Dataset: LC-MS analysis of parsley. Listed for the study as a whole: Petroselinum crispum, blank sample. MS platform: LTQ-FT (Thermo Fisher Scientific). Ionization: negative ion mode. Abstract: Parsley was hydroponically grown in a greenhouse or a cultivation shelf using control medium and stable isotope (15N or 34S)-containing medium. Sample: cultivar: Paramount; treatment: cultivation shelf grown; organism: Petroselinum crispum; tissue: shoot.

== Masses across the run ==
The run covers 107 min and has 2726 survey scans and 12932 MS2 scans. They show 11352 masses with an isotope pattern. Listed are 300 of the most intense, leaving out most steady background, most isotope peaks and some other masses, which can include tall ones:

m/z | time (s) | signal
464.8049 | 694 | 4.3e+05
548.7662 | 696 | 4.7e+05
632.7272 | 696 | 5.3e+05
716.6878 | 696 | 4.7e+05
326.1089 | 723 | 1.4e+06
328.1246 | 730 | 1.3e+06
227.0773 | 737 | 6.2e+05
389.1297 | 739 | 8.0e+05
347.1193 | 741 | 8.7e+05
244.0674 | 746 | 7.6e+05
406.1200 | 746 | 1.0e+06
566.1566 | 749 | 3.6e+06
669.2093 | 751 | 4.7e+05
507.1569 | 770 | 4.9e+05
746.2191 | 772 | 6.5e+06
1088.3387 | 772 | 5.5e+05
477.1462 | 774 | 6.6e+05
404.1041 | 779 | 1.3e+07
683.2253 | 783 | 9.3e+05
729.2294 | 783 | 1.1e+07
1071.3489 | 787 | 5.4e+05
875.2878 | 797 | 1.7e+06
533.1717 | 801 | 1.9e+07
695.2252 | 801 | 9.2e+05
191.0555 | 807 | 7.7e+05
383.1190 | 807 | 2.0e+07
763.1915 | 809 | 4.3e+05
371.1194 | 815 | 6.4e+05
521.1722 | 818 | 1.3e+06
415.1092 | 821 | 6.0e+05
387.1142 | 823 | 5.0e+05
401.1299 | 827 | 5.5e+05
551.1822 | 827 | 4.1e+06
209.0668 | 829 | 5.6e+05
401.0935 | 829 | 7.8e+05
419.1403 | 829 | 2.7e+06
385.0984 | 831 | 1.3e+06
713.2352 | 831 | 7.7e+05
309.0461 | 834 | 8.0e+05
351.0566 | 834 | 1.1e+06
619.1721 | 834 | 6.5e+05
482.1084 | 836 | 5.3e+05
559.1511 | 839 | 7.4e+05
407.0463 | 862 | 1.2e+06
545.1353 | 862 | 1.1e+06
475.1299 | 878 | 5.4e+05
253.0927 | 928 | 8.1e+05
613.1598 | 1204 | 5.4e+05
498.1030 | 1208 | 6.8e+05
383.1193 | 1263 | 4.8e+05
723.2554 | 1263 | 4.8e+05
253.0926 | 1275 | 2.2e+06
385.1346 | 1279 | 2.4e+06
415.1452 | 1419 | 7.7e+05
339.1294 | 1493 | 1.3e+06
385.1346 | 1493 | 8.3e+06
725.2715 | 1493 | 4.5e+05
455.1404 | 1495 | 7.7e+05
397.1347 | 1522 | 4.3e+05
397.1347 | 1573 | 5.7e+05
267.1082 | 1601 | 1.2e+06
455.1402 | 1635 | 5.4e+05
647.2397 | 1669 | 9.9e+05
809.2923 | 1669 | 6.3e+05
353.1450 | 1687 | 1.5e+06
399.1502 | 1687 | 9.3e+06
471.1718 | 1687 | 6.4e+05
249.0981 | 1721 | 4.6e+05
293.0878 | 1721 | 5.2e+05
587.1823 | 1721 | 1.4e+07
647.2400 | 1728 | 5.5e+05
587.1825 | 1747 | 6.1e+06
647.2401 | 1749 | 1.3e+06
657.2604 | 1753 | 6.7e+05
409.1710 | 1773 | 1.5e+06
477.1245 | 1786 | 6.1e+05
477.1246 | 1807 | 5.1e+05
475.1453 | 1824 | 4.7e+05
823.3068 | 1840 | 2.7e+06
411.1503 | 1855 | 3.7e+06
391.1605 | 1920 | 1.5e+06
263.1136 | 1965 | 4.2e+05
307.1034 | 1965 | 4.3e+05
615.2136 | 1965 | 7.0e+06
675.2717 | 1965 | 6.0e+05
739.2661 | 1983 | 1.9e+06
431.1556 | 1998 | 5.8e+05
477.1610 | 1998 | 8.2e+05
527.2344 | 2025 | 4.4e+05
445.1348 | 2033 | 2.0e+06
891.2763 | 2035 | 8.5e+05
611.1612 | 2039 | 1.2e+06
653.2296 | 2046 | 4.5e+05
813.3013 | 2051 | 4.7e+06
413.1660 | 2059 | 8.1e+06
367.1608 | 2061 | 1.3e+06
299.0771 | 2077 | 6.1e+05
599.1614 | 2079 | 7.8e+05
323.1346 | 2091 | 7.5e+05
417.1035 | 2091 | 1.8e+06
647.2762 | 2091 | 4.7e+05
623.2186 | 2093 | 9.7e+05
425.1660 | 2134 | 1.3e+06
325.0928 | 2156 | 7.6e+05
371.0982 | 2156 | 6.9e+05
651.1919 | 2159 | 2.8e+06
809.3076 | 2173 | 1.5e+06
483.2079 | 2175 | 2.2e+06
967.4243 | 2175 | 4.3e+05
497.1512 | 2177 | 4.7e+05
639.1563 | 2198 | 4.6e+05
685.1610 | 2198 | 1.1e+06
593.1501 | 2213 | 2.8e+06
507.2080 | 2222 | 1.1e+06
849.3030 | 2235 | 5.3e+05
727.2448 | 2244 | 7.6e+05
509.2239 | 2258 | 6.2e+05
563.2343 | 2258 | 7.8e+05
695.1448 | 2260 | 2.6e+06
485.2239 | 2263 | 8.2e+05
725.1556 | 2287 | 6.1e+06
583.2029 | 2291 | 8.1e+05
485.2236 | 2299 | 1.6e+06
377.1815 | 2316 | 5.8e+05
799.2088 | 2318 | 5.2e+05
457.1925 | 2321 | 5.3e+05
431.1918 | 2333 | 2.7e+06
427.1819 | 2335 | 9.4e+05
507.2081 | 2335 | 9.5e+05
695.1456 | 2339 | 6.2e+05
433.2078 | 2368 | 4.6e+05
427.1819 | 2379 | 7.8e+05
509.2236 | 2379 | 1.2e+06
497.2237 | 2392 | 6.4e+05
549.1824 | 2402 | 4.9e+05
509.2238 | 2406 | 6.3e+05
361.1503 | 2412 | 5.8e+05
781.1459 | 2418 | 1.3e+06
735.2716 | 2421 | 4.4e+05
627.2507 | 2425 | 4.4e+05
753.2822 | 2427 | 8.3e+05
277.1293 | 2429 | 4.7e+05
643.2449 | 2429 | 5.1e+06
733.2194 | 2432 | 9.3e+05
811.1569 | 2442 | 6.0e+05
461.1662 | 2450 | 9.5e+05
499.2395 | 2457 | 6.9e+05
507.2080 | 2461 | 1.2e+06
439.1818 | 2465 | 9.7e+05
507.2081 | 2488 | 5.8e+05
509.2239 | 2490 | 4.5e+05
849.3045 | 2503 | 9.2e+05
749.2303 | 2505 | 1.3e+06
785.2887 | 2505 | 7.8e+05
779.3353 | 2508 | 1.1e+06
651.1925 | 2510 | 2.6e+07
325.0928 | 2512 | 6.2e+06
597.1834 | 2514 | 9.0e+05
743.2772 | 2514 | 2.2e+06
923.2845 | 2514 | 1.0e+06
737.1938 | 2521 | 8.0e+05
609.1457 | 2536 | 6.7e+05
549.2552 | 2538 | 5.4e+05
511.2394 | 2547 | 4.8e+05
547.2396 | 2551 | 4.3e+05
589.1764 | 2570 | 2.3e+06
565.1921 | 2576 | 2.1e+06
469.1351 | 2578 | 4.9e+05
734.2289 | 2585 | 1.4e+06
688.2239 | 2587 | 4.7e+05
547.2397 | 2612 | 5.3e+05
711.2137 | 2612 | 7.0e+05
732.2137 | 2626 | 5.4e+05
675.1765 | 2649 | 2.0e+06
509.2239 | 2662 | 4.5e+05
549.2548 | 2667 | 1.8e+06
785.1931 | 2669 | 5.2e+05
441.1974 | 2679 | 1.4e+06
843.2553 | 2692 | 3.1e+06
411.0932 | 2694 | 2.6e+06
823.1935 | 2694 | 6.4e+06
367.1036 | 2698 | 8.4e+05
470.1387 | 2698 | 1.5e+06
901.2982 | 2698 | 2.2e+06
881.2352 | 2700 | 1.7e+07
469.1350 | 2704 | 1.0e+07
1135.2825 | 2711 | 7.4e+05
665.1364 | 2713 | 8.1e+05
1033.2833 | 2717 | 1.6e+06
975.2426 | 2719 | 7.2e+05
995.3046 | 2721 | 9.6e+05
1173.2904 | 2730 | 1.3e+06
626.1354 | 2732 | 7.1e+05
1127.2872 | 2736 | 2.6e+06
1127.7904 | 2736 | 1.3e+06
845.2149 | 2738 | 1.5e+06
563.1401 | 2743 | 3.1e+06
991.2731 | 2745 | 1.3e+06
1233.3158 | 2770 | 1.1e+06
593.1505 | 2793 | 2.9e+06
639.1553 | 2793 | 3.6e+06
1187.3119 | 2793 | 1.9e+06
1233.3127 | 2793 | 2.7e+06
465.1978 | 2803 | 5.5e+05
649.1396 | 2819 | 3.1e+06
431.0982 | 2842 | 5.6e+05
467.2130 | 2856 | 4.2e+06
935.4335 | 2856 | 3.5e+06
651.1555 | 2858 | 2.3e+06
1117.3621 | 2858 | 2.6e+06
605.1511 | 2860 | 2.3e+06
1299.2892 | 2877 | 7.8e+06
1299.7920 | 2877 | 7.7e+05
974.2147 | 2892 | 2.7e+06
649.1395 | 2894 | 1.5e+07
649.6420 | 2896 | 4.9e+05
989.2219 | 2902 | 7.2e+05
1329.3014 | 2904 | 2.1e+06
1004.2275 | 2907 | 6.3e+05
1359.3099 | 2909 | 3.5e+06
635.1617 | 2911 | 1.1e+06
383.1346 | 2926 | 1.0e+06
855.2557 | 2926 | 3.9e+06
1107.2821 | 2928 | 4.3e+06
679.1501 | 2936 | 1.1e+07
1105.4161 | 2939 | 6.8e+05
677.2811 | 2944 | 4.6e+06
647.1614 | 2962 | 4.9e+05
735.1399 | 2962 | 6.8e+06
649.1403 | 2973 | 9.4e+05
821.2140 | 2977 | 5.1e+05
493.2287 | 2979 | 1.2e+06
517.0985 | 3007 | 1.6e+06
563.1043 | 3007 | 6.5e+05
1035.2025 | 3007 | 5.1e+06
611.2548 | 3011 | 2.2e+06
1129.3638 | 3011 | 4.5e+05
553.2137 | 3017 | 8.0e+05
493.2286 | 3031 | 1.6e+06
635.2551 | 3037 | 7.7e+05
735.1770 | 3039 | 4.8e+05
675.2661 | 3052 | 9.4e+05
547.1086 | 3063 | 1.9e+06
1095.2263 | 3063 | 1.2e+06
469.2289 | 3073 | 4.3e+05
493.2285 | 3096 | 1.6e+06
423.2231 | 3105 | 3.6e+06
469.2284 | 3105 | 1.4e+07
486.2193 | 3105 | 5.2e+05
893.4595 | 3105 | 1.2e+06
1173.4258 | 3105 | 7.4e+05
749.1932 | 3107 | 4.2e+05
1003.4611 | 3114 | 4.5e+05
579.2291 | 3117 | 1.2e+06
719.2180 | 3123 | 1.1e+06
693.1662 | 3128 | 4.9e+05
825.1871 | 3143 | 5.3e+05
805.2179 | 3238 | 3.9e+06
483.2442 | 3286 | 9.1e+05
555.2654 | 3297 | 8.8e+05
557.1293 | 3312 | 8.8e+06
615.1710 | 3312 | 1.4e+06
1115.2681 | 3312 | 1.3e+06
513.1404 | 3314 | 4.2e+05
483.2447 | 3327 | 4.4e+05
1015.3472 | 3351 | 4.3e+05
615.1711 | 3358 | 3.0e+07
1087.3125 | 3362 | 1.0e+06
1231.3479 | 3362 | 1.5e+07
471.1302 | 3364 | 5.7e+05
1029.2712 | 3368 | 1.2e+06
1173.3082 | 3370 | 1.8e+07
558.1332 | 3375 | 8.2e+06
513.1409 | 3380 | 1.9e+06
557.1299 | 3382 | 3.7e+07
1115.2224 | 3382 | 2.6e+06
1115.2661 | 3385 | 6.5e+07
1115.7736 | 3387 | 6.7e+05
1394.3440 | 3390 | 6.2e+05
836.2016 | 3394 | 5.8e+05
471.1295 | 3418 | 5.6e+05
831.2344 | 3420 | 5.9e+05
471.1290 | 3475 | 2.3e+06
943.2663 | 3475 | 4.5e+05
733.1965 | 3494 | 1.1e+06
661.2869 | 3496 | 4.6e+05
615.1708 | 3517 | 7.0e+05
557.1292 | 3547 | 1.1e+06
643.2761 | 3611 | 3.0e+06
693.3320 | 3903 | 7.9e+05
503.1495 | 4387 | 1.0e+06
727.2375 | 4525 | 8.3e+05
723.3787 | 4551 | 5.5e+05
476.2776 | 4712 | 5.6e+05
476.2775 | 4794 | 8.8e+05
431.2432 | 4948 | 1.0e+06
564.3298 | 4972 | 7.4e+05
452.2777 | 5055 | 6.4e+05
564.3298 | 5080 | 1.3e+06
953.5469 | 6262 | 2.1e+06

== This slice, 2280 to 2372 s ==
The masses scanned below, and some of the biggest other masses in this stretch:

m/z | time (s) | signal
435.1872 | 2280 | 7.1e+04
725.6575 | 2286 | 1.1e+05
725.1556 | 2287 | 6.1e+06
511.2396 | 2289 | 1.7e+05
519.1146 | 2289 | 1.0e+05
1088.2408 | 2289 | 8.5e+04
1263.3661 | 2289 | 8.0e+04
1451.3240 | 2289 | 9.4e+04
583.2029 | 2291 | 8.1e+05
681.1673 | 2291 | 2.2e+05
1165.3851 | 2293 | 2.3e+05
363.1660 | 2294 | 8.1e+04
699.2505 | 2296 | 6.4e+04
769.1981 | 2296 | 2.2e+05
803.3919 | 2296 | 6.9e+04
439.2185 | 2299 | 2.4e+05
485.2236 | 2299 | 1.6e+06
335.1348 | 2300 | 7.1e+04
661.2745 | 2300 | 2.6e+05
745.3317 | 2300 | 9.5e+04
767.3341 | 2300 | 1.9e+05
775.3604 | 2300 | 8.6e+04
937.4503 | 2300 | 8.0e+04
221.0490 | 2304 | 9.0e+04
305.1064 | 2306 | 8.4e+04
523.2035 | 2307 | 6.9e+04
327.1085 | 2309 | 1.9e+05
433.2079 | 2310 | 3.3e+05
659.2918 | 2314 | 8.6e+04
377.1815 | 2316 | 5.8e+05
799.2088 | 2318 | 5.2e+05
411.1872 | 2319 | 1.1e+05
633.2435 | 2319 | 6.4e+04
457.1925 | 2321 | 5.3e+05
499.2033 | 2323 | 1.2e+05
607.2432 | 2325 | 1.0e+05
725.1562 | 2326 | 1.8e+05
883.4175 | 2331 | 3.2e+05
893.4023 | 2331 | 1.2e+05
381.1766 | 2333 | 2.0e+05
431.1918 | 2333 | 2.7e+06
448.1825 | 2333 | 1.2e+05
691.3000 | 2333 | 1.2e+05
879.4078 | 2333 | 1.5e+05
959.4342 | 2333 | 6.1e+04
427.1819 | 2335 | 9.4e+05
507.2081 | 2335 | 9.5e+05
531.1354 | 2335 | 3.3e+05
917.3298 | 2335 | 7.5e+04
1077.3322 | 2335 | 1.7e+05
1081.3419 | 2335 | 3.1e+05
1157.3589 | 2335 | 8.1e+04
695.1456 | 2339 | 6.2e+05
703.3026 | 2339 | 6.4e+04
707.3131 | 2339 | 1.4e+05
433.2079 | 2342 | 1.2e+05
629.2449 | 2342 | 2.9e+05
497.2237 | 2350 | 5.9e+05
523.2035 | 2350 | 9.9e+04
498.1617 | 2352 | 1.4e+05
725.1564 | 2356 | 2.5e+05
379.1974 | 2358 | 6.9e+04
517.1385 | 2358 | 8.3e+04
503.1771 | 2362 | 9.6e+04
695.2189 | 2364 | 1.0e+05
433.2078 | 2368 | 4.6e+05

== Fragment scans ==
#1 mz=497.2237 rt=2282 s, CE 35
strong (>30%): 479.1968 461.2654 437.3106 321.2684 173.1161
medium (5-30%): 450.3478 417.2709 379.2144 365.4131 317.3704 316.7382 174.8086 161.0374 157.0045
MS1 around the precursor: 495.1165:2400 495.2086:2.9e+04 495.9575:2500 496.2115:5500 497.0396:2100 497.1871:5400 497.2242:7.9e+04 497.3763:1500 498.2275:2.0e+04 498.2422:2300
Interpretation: Ion formula probably C21H37O13-. Much of the strong signal is not assigned to this ion.

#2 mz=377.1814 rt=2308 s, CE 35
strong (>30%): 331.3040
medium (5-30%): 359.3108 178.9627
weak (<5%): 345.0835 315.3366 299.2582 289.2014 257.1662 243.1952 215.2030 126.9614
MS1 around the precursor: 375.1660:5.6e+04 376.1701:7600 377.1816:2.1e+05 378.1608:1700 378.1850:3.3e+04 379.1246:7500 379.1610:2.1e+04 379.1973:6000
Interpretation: Ion formula probably C17H29O9-. This scan alone may not settle the call. Much of the strong signal is not assigned to this ion.

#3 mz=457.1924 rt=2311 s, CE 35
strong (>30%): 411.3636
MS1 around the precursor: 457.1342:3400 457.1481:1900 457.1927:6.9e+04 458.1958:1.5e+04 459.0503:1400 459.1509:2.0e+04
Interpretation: Ion formula probably C18H33O13-. Another ion of the same compound would help confirm this. Much of the strong signal is not assigned to this ion.

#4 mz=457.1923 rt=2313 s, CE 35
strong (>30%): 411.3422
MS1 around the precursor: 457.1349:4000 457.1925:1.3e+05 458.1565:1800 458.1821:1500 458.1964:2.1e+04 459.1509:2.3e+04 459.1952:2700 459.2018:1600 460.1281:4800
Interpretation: Ion formula probably C18H33O13-. Another ion of the same compound would help confirm this. Much of the strong signal is not assigned to this ion.

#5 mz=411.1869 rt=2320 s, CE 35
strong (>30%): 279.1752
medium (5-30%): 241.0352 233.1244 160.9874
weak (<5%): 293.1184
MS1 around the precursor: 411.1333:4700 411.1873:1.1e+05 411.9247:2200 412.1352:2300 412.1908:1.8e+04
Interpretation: Ion formula probably C17H31O11-. This scan alone may not settle the call. Much of the strong signal is not assigned to this ion.

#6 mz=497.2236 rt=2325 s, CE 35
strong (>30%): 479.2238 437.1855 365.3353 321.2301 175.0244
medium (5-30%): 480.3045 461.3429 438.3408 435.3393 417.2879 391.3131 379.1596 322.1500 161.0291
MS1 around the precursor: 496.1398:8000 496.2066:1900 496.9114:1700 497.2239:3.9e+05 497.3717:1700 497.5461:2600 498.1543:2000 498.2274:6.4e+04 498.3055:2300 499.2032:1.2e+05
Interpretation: Ion formula probably C21H37O13-. This scan alone may not settle the call. Much of the strong signal is not assigned to this ion.

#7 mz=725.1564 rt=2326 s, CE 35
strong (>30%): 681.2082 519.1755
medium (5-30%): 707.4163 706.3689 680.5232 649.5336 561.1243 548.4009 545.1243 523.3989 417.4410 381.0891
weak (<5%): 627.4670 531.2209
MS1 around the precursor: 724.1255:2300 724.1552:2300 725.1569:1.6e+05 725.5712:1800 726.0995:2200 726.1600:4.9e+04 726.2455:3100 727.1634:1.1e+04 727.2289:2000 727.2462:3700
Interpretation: Ion formula C31H33O20-; adduct and structure open. This scan alone may not settle the call.

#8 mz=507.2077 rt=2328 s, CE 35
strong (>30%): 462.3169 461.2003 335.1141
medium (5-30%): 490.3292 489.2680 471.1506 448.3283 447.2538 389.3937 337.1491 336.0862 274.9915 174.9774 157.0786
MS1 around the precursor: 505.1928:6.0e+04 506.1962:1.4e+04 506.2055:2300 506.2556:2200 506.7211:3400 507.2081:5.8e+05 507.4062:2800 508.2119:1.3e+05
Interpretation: Ion formula probably C22H35O13-. This scan alone may not settle the call. Much of the strong signal is not assigned to this ion.

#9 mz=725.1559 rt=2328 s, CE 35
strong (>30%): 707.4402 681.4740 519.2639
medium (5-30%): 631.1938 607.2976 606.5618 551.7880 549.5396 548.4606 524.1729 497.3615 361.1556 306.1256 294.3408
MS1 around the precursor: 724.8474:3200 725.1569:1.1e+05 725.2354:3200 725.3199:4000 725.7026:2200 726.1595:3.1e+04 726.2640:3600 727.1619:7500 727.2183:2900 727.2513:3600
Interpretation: Ion formula C31H33O20-; adduct and structure open. This scan alone may not settle the call. Much of the strong signal is not assigned to this ion.

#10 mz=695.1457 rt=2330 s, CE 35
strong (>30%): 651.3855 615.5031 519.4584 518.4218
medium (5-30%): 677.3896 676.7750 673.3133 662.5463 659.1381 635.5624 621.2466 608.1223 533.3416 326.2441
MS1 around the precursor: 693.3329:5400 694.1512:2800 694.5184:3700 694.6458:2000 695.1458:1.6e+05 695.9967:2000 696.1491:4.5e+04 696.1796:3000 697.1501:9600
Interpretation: Ion formula probably C30H31O19-. Much of the strong signal is not assigned to this ion.

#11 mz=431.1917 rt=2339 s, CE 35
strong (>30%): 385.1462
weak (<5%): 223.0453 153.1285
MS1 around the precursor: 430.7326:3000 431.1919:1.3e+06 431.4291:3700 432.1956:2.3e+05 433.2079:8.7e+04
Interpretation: Ion formula probably C20H31O10-. This scan alone may not settle the call. Much of the strong signal is not assigned to this ion.

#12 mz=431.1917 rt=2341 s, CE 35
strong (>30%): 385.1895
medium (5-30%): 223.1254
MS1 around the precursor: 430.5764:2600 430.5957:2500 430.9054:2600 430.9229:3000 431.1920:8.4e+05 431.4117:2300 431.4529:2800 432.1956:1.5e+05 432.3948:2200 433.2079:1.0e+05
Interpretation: Ion formula probably C20H31O10-. This scan alone may not settle the call.

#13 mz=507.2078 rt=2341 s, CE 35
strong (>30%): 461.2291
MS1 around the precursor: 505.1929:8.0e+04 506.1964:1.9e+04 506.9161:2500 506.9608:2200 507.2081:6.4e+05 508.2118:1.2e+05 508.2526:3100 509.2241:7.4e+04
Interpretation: Ion formula probably C22H35O13-. This scan alone may not settle the call. Much of the strong signal is not assigned to this ion.

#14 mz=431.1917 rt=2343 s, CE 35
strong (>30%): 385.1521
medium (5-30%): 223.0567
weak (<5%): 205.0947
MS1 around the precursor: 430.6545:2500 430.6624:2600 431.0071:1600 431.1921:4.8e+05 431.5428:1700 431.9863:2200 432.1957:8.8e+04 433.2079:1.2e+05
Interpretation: Ion formula probably C20H31O10-.
Peak formulas, by exact mass:
m/z 385.1521 C18H25O9- (C2H6O lost)

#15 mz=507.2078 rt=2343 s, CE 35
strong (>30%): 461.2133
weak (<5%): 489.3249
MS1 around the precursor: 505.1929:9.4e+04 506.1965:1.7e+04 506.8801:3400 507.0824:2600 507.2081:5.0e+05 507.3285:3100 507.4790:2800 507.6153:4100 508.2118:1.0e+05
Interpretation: Ion formula probably C22H35O13-. This scan alone may not settle the call. Much of the strong signal is not assigned to this ion.

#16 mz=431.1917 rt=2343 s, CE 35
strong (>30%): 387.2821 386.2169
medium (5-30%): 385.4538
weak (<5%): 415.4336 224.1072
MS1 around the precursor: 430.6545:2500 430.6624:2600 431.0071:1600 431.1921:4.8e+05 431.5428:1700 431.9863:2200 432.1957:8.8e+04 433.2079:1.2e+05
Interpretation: Ion formula probably C20H31O10-. This scan alone may not settle the call. Much of the strong signal is not assigned to this ion.

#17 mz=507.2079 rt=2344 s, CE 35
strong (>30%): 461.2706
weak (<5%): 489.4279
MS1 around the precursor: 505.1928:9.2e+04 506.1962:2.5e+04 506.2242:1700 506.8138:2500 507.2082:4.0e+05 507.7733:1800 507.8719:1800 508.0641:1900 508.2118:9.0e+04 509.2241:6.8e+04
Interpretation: Ion formula probably C22H35O13-. Much of the strong signal is not assigned to this ion.

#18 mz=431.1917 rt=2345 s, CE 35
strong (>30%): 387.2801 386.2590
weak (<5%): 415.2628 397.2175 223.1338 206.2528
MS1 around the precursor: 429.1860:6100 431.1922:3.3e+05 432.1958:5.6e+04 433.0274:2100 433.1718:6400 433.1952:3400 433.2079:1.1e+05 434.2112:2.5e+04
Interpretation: Ion formula probably C20H31O10-. This scan alone may not settle the call. Much of the strong signal is not assigned to this ion.

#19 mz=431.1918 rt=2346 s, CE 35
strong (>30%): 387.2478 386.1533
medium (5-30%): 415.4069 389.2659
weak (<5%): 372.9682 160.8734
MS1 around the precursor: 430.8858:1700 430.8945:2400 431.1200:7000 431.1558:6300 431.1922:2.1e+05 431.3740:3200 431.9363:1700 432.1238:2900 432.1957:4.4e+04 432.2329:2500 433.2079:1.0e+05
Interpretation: Ion formula probably C20H31O10-. This scan alone may not settle the call. Much of the strong signal is not assigned to this ion.

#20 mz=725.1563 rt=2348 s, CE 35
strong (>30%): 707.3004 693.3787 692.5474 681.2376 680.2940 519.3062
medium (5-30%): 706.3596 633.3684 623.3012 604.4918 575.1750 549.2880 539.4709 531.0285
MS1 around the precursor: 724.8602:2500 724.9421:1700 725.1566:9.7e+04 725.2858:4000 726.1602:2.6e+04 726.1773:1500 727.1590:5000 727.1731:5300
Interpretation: Ion formula C31H33O20-; adduct and structure open. This scan alone may not settle the call. Much of the strong signal is not assigned to this ion.

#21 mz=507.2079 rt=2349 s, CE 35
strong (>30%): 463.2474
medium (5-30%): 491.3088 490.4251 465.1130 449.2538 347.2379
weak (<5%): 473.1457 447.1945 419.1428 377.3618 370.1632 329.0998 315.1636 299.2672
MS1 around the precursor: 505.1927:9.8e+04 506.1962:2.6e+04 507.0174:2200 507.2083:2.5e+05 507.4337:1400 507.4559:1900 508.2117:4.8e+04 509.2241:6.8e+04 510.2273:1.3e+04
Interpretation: Ion formula probably C22H35O13-. This scan alone may not settle the call. Much of the strong signal is not assigned to this ion.

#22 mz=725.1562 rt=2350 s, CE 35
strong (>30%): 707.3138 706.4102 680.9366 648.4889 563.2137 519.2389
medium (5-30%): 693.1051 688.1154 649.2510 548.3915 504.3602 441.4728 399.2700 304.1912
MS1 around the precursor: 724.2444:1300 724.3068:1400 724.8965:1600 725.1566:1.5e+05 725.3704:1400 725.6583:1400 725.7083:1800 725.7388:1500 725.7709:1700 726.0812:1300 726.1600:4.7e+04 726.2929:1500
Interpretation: Ion formula C31H33O20-; adduct and structure open. This scan alone may not settle the call. Much of the strong signal is not assigned to this ion.

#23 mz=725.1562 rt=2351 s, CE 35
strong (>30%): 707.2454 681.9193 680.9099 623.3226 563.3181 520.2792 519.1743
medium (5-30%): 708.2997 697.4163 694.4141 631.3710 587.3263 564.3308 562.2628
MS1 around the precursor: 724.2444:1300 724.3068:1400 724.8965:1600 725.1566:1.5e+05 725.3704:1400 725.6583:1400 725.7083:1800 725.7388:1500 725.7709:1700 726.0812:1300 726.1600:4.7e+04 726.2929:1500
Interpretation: Ion formula C31H33O20-; adduct and structure open. This scan alone may not settle the call. Much of the strong signal is not assigned to this ion.

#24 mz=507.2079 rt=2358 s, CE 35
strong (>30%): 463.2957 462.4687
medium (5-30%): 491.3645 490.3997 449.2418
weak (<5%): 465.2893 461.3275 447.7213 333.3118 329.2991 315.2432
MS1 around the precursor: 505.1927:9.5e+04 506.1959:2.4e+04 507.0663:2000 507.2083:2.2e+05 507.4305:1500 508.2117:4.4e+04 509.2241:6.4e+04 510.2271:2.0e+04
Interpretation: Ion formula probably C22H35O13-. This scan alone may not settle the call. Much of the strong signal is not assigned to this ion.

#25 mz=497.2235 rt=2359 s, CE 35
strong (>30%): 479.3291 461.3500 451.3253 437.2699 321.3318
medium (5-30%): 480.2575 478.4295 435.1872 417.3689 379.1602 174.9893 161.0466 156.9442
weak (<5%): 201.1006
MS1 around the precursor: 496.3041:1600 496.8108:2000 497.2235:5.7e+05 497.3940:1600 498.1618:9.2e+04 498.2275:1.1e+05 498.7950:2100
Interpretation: Ion formula probably C21H37O13-. Much of the strong signal is not assigned to this ion.

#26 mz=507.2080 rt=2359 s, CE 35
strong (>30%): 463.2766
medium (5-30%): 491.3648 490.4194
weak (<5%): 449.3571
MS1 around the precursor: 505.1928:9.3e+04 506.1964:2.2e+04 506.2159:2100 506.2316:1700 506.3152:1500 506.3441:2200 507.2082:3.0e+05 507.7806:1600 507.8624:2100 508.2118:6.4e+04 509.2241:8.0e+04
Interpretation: Ion formula probably C22H35O13-. This scan alone may not settle the call. Much of the strong signal is not assigned to this ion.

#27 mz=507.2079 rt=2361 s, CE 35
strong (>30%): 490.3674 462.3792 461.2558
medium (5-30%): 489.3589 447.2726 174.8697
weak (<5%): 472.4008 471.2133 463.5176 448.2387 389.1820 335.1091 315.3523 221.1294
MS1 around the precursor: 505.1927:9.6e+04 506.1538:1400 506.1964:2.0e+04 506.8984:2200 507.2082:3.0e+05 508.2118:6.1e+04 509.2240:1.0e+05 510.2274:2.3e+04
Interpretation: Ion formula probably C22H35O13-. This scan alone may not settle the call. Much of the strong signal is not assigned to this ion.

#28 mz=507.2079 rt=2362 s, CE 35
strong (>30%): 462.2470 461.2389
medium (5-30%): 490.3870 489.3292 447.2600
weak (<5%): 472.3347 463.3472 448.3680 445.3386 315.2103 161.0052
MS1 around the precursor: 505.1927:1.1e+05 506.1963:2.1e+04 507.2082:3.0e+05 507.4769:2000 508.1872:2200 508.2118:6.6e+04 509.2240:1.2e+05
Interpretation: Ion formula probably C22H35O13-. This scan alone may not settle the call. Much of the strong signal is not assigned to this ion.

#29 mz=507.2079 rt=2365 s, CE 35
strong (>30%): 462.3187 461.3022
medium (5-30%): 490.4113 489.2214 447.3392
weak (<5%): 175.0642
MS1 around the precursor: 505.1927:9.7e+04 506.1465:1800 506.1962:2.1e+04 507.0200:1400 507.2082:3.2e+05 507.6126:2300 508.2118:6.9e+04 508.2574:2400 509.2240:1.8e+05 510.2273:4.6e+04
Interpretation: Ion formula probably C22H35O13-. This scan alone may not settle the call. Much of the strong signal is not assigned to this ion.

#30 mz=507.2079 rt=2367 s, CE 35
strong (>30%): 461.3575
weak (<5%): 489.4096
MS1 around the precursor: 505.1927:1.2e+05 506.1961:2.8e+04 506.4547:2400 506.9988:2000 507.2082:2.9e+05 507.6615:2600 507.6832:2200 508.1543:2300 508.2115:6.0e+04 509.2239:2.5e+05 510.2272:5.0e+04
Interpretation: Ion formula probably C22H35O13-. This scan alone may not settle the call. Much of the strong signal is not assigned to this ion.

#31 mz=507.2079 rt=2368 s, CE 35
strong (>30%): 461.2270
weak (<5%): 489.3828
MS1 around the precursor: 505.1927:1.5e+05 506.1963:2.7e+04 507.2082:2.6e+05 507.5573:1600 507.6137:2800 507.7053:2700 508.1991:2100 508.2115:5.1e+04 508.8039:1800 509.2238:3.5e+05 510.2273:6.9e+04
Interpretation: Ion formula probably C22H35O13-. This scan alone may not settle the call. Much of the strong signal is not assigned to this ion.

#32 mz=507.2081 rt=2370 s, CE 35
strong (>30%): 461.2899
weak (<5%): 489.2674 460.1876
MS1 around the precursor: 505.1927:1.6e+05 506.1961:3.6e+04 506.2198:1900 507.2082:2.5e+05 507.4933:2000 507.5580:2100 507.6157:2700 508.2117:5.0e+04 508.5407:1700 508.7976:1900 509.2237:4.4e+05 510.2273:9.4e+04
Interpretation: Ion formula C22H35O13-; adduct and structure open. This scan alone may not settle the call. Much of the strong signal is not assigned to this ion.

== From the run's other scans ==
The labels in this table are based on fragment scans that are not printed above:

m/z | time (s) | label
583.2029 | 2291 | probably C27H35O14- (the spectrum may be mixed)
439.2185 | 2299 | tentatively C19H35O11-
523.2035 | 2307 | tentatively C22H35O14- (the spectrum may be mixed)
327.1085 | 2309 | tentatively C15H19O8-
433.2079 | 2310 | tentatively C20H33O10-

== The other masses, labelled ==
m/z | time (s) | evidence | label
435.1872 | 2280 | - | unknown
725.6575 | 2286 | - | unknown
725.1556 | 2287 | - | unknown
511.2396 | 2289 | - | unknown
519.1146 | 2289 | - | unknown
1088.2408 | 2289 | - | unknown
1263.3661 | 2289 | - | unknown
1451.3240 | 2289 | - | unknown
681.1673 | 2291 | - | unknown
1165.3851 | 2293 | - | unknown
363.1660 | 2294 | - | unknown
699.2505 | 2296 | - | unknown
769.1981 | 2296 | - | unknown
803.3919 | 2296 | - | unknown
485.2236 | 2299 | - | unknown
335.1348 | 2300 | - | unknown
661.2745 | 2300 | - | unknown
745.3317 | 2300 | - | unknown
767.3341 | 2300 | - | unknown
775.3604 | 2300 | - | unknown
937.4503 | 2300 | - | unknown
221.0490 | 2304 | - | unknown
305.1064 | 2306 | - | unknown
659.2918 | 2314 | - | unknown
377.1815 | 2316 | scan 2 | tentatively C17H29O9- (the spectrum may be mixed)
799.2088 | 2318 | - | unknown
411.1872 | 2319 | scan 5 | tentatively C17H31O11- (the spectrum may be mixed)
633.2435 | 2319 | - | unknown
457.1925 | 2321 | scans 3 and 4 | tentatively C18H33O13- (the spectrum may be mixed)
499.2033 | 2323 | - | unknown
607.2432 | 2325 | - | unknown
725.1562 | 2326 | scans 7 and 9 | probably C31H33O20-
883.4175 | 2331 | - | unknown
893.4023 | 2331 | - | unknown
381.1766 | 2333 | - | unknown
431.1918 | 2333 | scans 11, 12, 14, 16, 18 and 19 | tentatively C20H31O10- (the spectrum may be mixed)
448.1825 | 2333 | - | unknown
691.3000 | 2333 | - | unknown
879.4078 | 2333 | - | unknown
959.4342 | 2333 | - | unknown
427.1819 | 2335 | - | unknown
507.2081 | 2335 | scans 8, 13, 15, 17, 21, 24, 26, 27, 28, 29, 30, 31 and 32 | tentatively C22H35O13- (the spectrum may be mixed)
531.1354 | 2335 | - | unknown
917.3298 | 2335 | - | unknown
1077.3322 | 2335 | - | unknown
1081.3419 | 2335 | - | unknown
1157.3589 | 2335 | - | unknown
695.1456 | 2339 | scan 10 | tentatively C30H31O19- (the spectrum may be mixed)
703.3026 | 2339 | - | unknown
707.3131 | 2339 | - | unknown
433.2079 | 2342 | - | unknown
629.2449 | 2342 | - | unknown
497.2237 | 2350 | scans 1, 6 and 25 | tentatively C21H37O13- (the spectrum may be mixed)
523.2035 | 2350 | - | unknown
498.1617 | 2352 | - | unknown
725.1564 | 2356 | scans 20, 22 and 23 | probably C31H33O20- (the spectrum may be mixed)
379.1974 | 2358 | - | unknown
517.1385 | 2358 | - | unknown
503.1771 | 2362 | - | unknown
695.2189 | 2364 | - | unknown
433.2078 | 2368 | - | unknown